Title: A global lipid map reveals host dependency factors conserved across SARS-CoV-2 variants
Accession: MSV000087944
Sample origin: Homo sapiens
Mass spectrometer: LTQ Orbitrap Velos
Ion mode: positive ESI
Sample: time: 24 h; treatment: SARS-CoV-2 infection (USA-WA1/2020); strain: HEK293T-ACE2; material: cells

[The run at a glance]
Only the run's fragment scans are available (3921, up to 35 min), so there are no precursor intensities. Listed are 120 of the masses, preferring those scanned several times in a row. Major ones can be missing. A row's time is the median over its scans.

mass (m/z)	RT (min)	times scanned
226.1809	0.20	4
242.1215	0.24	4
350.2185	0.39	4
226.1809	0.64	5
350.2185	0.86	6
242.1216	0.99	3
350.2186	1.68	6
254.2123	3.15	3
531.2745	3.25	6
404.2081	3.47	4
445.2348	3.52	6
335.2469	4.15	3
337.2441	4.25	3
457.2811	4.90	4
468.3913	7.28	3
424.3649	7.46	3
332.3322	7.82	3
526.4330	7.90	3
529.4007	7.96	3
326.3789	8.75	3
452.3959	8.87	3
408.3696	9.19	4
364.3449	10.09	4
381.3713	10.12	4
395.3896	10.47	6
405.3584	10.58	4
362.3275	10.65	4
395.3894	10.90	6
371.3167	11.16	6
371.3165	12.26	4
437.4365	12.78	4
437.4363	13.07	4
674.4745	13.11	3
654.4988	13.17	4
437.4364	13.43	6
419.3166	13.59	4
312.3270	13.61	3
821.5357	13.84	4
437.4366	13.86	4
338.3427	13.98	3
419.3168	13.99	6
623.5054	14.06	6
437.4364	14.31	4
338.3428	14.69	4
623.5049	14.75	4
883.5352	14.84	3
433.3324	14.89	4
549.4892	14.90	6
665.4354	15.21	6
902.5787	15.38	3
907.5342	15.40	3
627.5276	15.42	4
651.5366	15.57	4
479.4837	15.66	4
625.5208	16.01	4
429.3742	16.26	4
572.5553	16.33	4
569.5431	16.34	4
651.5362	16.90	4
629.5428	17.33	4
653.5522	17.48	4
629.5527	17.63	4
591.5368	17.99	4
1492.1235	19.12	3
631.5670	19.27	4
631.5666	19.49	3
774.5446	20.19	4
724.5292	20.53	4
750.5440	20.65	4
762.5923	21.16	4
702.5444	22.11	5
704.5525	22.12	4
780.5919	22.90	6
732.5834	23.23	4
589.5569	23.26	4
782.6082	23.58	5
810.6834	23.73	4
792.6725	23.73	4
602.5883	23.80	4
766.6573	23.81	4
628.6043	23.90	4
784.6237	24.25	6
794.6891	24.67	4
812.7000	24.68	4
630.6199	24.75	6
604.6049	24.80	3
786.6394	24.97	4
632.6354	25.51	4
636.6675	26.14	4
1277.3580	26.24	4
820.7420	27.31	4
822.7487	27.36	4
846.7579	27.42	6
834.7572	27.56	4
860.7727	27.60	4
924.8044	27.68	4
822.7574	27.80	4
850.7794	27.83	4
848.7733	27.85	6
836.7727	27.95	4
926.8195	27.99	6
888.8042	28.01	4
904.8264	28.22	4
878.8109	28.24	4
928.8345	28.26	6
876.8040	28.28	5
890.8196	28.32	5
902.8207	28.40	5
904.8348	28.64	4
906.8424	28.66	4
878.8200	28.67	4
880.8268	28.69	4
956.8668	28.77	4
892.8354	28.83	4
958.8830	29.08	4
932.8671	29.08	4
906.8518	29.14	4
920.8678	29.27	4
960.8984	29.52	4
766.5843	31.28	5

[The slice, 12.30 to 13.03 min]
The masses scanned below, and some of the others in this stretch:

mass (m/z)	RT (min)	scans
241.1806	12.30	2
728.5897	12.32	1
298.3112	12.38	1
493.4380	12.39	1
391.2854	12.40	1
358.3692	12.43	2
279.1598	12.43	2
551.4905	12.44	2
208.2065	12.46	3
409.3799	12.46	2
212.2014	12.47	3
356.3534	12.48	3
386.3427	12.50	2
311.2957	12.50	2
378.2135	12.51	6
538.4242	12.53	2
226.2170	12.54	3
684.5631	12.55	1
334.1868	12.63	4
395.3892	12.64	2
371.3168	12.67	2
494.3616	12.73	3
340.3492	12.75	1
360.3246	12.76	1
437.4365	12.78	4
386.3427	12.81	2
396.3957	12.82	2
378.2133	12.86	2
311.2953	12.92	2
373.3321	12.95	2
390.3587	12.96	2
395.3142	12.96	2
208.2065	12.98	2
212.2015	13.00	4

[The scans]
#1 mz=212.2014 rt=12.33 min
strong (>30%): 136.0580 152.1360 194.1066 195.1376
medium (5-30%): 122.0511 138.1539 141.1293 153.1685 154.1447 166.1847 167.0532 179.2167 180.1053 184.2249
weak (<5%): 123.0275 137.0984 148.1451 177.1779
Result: Ion formula probably C13H26NO+. Some main peaks are unassigned, so the spectrum may be mixed.

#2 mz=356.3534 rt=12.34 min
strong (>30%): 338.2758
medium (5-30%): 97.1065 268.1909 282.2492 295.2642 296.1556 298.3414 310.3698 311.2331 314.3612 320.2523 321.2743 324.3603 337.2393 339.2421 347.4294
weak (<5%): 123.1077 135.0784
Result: Ion formula probably C22H46NO2+. Some main peaks are unassigned, so the spectrum may be mixed.

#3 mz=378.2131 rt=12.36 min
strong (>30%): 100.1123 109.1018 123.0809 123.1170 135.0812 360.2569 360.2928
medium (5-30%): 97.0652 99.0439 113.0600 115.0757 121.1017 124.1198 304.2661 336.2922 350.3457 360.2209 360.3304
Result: Small ions: 135.0812 C9H11O+, 123.1170 C9H15+, 123.0809 C8H11O+, 109.1018 C8H13+, 100.1123 C6H14N+. Formula: undetermined. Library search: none.

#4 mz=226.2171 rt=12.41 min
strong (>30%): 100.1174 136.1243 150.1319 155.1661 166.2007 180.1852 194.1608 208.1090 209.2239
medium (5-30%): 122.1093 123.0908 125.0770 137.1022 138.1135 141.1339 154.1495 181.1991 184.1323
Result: Ion formula probably C14H28NO+. Some main peaks are unassigned, so the spectrum may be mixed.

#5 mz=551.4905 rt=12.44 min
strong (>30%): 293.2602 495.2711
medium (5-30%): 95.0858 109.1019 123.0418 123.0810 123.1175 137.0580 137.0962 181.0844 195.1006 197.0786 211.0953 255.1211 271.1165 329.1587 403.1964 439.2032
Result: Small ions: 123.1175 C9H15+, 123.0810 C8H11O+, 109.1019 C8H13+, 95.0858 C7H11+. Formula: undetermined. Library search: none.

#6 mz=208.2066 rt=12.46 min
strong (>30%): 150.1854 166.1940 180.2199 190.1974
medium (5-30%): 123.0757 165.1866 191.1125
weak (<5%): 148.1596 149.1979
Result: Ion formula probably C14H26N+. Some main peaks are unassigned, so the spectrum may be mixed.

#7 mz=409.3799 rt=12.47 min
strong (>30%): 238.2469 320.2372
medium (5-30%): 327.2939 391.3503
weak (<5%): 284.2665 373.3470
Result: Ion formula probably C25H49N2O2+. This scan alone may not settle the call. Some main peaks are unassigned, so the spectrum may be mixed.

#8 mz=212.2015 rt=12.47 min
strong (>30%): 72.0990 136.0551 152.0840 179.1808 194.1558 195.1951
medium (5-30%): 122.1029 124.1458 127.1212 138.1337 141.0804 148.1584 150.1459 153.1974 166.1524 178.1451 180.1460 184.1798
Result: Ion formula probably C13H26NO+. Some main peaks are unassigned, so the spectrum may be mixed.

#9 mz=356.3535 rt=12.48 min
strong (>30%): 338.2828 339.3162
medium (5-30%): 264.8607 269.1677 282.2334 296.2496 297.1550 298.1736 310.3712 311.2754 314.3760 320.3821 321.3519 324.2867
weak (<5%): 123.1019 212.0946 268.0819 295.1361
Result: Ion formula probably C22H46NO2+. Some main peaks are unassigned, so the spectrum may be mixed.

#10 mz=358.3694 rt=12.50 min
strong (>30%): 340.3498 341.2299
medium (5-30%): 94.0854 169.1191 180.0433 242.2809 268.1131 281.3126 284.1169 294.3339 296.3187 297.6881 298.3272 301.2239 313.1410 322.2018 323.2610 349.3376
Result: Ion formula probably C22H48NO2+.

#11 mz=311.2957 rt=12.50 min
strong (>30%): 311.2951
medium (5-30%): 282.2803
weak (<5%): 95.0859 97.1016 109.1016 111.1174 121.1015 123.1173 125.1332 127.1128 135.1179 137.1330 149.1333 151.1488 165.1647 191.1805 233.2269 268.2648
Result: Likely formula C20H38O2 ([M+H]+, ion C20H39O2+).

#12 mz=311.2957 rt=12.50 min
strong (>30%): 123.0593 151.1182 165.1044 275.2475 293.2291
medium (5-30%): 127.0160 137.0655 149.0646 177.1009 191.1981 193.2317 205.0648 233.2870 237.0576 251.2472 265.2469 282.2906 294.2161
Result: Composition C20H39O2+; not identified further. This scan alone may not settle the call. Some main peaks are unassigned, so the spectrum may be mixed.

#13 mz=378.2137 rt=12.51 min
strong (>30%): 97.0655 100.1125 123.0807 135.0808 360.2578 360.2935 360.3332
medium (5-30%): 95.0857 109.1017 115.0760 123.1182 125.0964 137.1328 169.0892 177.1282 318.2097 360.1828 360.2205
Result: Small ions: 137.1328 C10H17+, 135.0808 C9H11O+, 123.0807 C8H11O+, 100.1125 C6H14N+, 97.0655 C6H9O+. Formula: undetermined. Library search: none.

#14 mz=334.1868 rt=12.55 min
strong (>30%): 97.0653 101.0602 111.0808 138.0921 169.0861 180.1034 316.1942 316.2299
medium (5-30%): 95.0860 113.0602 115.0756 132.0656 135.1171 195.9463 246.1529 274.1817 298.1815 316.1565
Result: Small ions: 138.0921 C8H12NO+, 115.0756 C6H11O2+, 111.0808 C7H11O+, 101.0602 C5H9O2+, 97.0653 C6H9O+. Formula: undetermined. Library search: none.

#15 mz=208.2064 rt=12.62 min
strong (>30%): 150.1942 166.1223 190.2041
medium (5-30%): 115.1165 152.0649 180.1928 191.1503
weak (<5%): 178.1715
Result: Ion formula probably C14H26N+. Some main peaks are unassigned, so the spectrum may be mixed.

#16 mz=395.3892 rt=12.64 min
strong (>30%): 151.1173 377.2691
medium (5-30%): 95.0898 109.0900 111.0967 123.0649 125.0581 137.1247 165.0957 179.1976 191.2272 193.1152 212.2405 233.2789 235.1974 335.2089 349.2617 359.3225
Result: Composition C26H51O2+; not identified further. This scan alone may not settle the call. Some main peaks are unassigned, so the spectrum may be mixed.

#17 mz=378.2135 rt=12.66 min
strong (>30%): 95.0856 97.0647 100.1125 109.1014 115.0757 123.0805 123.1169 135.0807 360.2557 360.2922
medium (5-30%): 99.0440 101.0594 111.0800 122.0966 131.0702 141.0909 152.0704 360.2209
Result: Small ions: 135.0807 C9H11O+, 115.0757 C6H11O2+, 109.1014 C8H13+, 100.1125 C6H14N+, 95.0856 C7H11+. Formula: undetermined. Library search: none.

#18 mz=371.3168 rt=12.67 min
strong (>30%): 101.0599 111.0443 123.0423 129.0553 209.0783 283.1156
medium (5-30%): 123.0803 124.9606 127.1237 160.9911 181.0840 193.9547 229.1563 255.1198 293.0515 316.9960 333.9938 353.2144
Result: Composition C22H43O4+; not identified further.

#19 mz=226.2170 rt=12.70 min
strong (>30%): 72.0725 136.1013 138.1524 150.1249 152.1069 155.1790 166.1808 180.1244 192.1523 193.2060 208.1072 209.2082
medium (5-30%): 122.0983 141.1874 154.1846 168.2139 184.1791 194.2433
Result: Ion formula probably C14H28NO+. This ion alone may not settle the call. Some main peaks are unassigned, so the spectrum may be mixed.

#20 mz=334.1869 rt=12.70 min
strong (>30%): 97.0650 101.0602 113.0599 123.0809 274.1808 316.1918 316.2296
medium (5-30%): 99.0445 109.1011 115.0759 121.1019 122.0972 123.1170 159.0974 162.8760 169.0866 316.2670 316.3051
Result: Small ions: 123.0809 C8H11O+, 115.0759 C6H11O2+, 113.0599 C6H9O2+, 101.0602 C5H9O2+, 97.0650 C6H9O+. Formula: undetermined. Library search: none.

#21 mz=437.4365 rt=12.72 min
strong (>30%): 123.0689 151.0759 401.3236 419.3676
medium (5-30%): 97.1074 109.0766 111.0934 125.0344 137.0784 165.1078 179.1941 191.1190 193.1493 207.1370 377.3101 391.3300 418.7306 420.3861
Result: Composition C29H57O2+; not identified further. This scan alone may not settle the call. Some main peaks are unassigned, so the spectrum may be mixed.

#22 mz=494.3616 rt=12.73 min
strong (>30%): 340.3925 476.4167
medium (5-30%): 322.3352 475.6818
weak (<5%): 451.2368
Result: Composition C25H53NO6P+; not identified further. This scan alone may not settle the call. Some main peaks are unassigned, so the spectrum may be mixed.

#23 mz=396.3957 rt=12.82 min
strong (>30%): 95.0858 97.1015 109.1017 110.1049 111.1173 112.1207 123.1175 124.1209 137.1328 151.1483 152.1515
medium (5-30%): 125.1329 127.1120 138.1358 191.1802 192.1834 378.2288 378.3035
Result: Small ions: 123.1175 C9H15+, 111.1173 C8H15+, 109.1017 C8H13+, 97.1015 C7H13+, 95.0858 C7H11+. Formula candidates: C24H50N3O+ 0.10. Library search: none.

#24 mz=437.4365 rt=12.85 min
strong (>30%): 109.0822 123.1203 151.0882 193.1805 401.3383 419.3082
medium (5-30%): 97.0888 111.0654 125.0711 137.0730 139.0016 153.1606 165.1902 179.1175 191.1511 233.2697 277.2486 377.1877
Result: Composition C29H57O2+; not identified further. This scan alone may not settle the call. Some main peaks are unassigned, so the spectrum may be mixed.

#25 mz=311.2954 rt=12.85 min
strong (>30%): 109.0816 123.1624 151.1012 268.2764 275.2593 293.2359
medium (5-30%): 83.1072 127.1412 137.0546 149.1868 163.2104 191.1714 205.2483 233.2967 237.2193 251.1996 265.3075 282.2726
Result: Ion formula probably C20H39O2+. This scan alone may not settle the call. Some main peaks are unassigned, so the spectrum may be mixed.

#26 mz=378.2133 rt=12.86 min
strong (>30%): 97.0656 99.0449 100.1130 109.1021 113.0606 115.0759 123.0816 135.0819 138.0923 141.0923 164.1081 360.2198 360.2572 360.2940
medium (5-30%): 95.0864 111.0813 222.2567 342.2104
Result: Small ions: 115.0759 C6H11O2+, 109.1021 C8H13+, 100.1130 C6H14N+, 99.0449 C5H7O2+, 97.0656 C6H9O+. Formula: undetermined. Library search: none.

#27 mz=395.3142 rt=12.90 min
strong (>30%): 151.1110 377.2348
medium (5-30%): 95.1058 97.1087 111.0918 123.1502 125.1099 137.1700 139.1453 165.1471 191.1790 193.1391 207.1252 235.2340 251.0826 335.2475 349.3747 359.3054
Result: Composition C22H44NaO4+; not identified further. This ion alone may not settle the call. Some main peaks are unassigned, so the spectrum may be mixed.

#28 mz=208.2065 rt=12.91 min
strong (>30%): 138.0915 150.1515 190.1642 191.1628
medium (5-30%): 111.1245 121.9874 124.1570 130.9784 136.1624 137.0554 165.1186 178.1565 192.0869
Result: Ion formula probably C14H26N+. This scan alone may not settle the call. Some main peaks are unassigned, so the spectrum may be mixed.

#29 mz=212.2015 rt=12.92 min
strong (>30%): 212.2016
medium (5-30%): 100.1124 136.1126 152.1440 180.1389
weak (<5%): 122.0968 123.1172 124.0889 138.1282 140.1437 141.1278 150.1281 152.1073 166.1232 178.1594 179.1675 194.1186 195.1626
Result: Likely formula C13H25NO ([M+H]+, ion C13H26NO+).

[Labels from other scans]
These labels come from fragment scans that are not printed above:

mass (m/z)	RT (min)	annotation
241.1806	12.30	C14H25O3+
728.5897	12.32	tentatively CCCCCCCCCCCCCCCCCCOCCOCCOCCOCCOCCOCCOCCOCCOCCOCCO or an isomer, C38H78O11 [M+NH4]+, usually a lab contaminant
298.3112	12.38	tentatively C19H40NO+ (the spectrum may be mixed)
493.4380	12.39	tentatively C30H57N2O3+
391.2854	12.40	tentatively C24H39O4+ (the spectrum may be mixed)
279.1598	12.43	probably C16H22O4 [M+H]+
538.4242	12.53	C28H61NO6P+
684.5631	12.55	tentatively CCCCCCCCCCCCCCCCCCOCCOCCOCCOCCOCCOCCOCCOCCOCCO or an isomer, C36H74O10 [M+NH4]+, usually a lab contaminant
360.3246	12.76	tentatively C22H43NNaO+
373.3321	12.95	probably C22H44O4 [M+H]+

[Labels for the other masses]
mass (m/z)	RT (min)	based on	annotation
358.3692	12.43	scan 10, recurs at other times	tentatively C22H48NO2+ (perhaps background, or a peak's tail)
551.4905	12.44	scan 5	no label
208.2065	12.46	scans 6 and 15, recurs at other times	tentatively C14H26N+ (the spectrum may be mixed) (perhaps background, or a peak's tail)
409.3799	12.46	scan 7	tentatively C25H49N2O2+ (the spectrum may be mixed)
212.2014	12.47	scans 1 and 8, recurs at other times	tentatively C13H26NO+ (the spectrum may be mixed) (perhaps background, or a peak's tail)
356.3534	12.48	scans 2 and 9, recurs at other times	tentatively C22H46NO2+ (the spectrum may be mixed) (perhaps background, or a peak's tail)
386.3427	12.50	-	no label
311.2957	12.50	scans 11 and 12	probably C20H38O2 [M+H]+
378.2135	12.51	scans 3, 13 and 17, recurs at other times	no label (perhaps background, or a peak's tail)
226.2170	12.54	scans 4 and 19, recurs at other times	tentatively C14H28NO+ (the spectrum may be mixed) (perhaps background, or a peak's tail)
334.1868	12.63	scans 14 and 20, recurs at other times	no label (perhaps background, or a peak's tail)
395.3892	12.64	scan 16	probably C26H51O2+ (the spectrum may be mixed)
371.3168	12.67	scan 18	probably C22H43O4+
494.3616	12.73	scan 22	probably C25H53NO6P+ (the spectrum may be mixed)
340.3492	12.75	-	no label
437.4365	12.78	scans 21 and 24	probably C29H57O2+ (the spectrum may be mixed)
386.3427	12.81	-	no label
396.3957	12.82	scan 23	no label
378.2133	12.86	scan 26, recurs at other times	no label (perhaps background, or a peak's tail)
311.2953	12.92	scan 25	tentatively C20H39O2+ (the spectrum may be mixed)
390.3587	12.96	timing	probably [M+NH4]+ of the molecule that gives 373.3321 (C22H44O4)
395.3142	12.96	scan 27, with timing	probably [M+Na]+ of the molecule that gives 373.3321 (C22H44O4)
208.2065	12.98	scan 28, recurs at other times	tentatively C14H26N+ (the spectrum may be mixed) (perhaps background, or a peak's tail)
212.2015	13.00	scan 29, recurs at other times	probably C13H25NO [M+H]+ (perhaps background, or a peak's tail)

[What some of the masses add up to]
- At 12.95 min, 3 masses probably come from one molecule, C22H44O4: 373.3321 [M+H]+, 395.3142 [M+Na]+ and 390.3587 [M+NH4]+.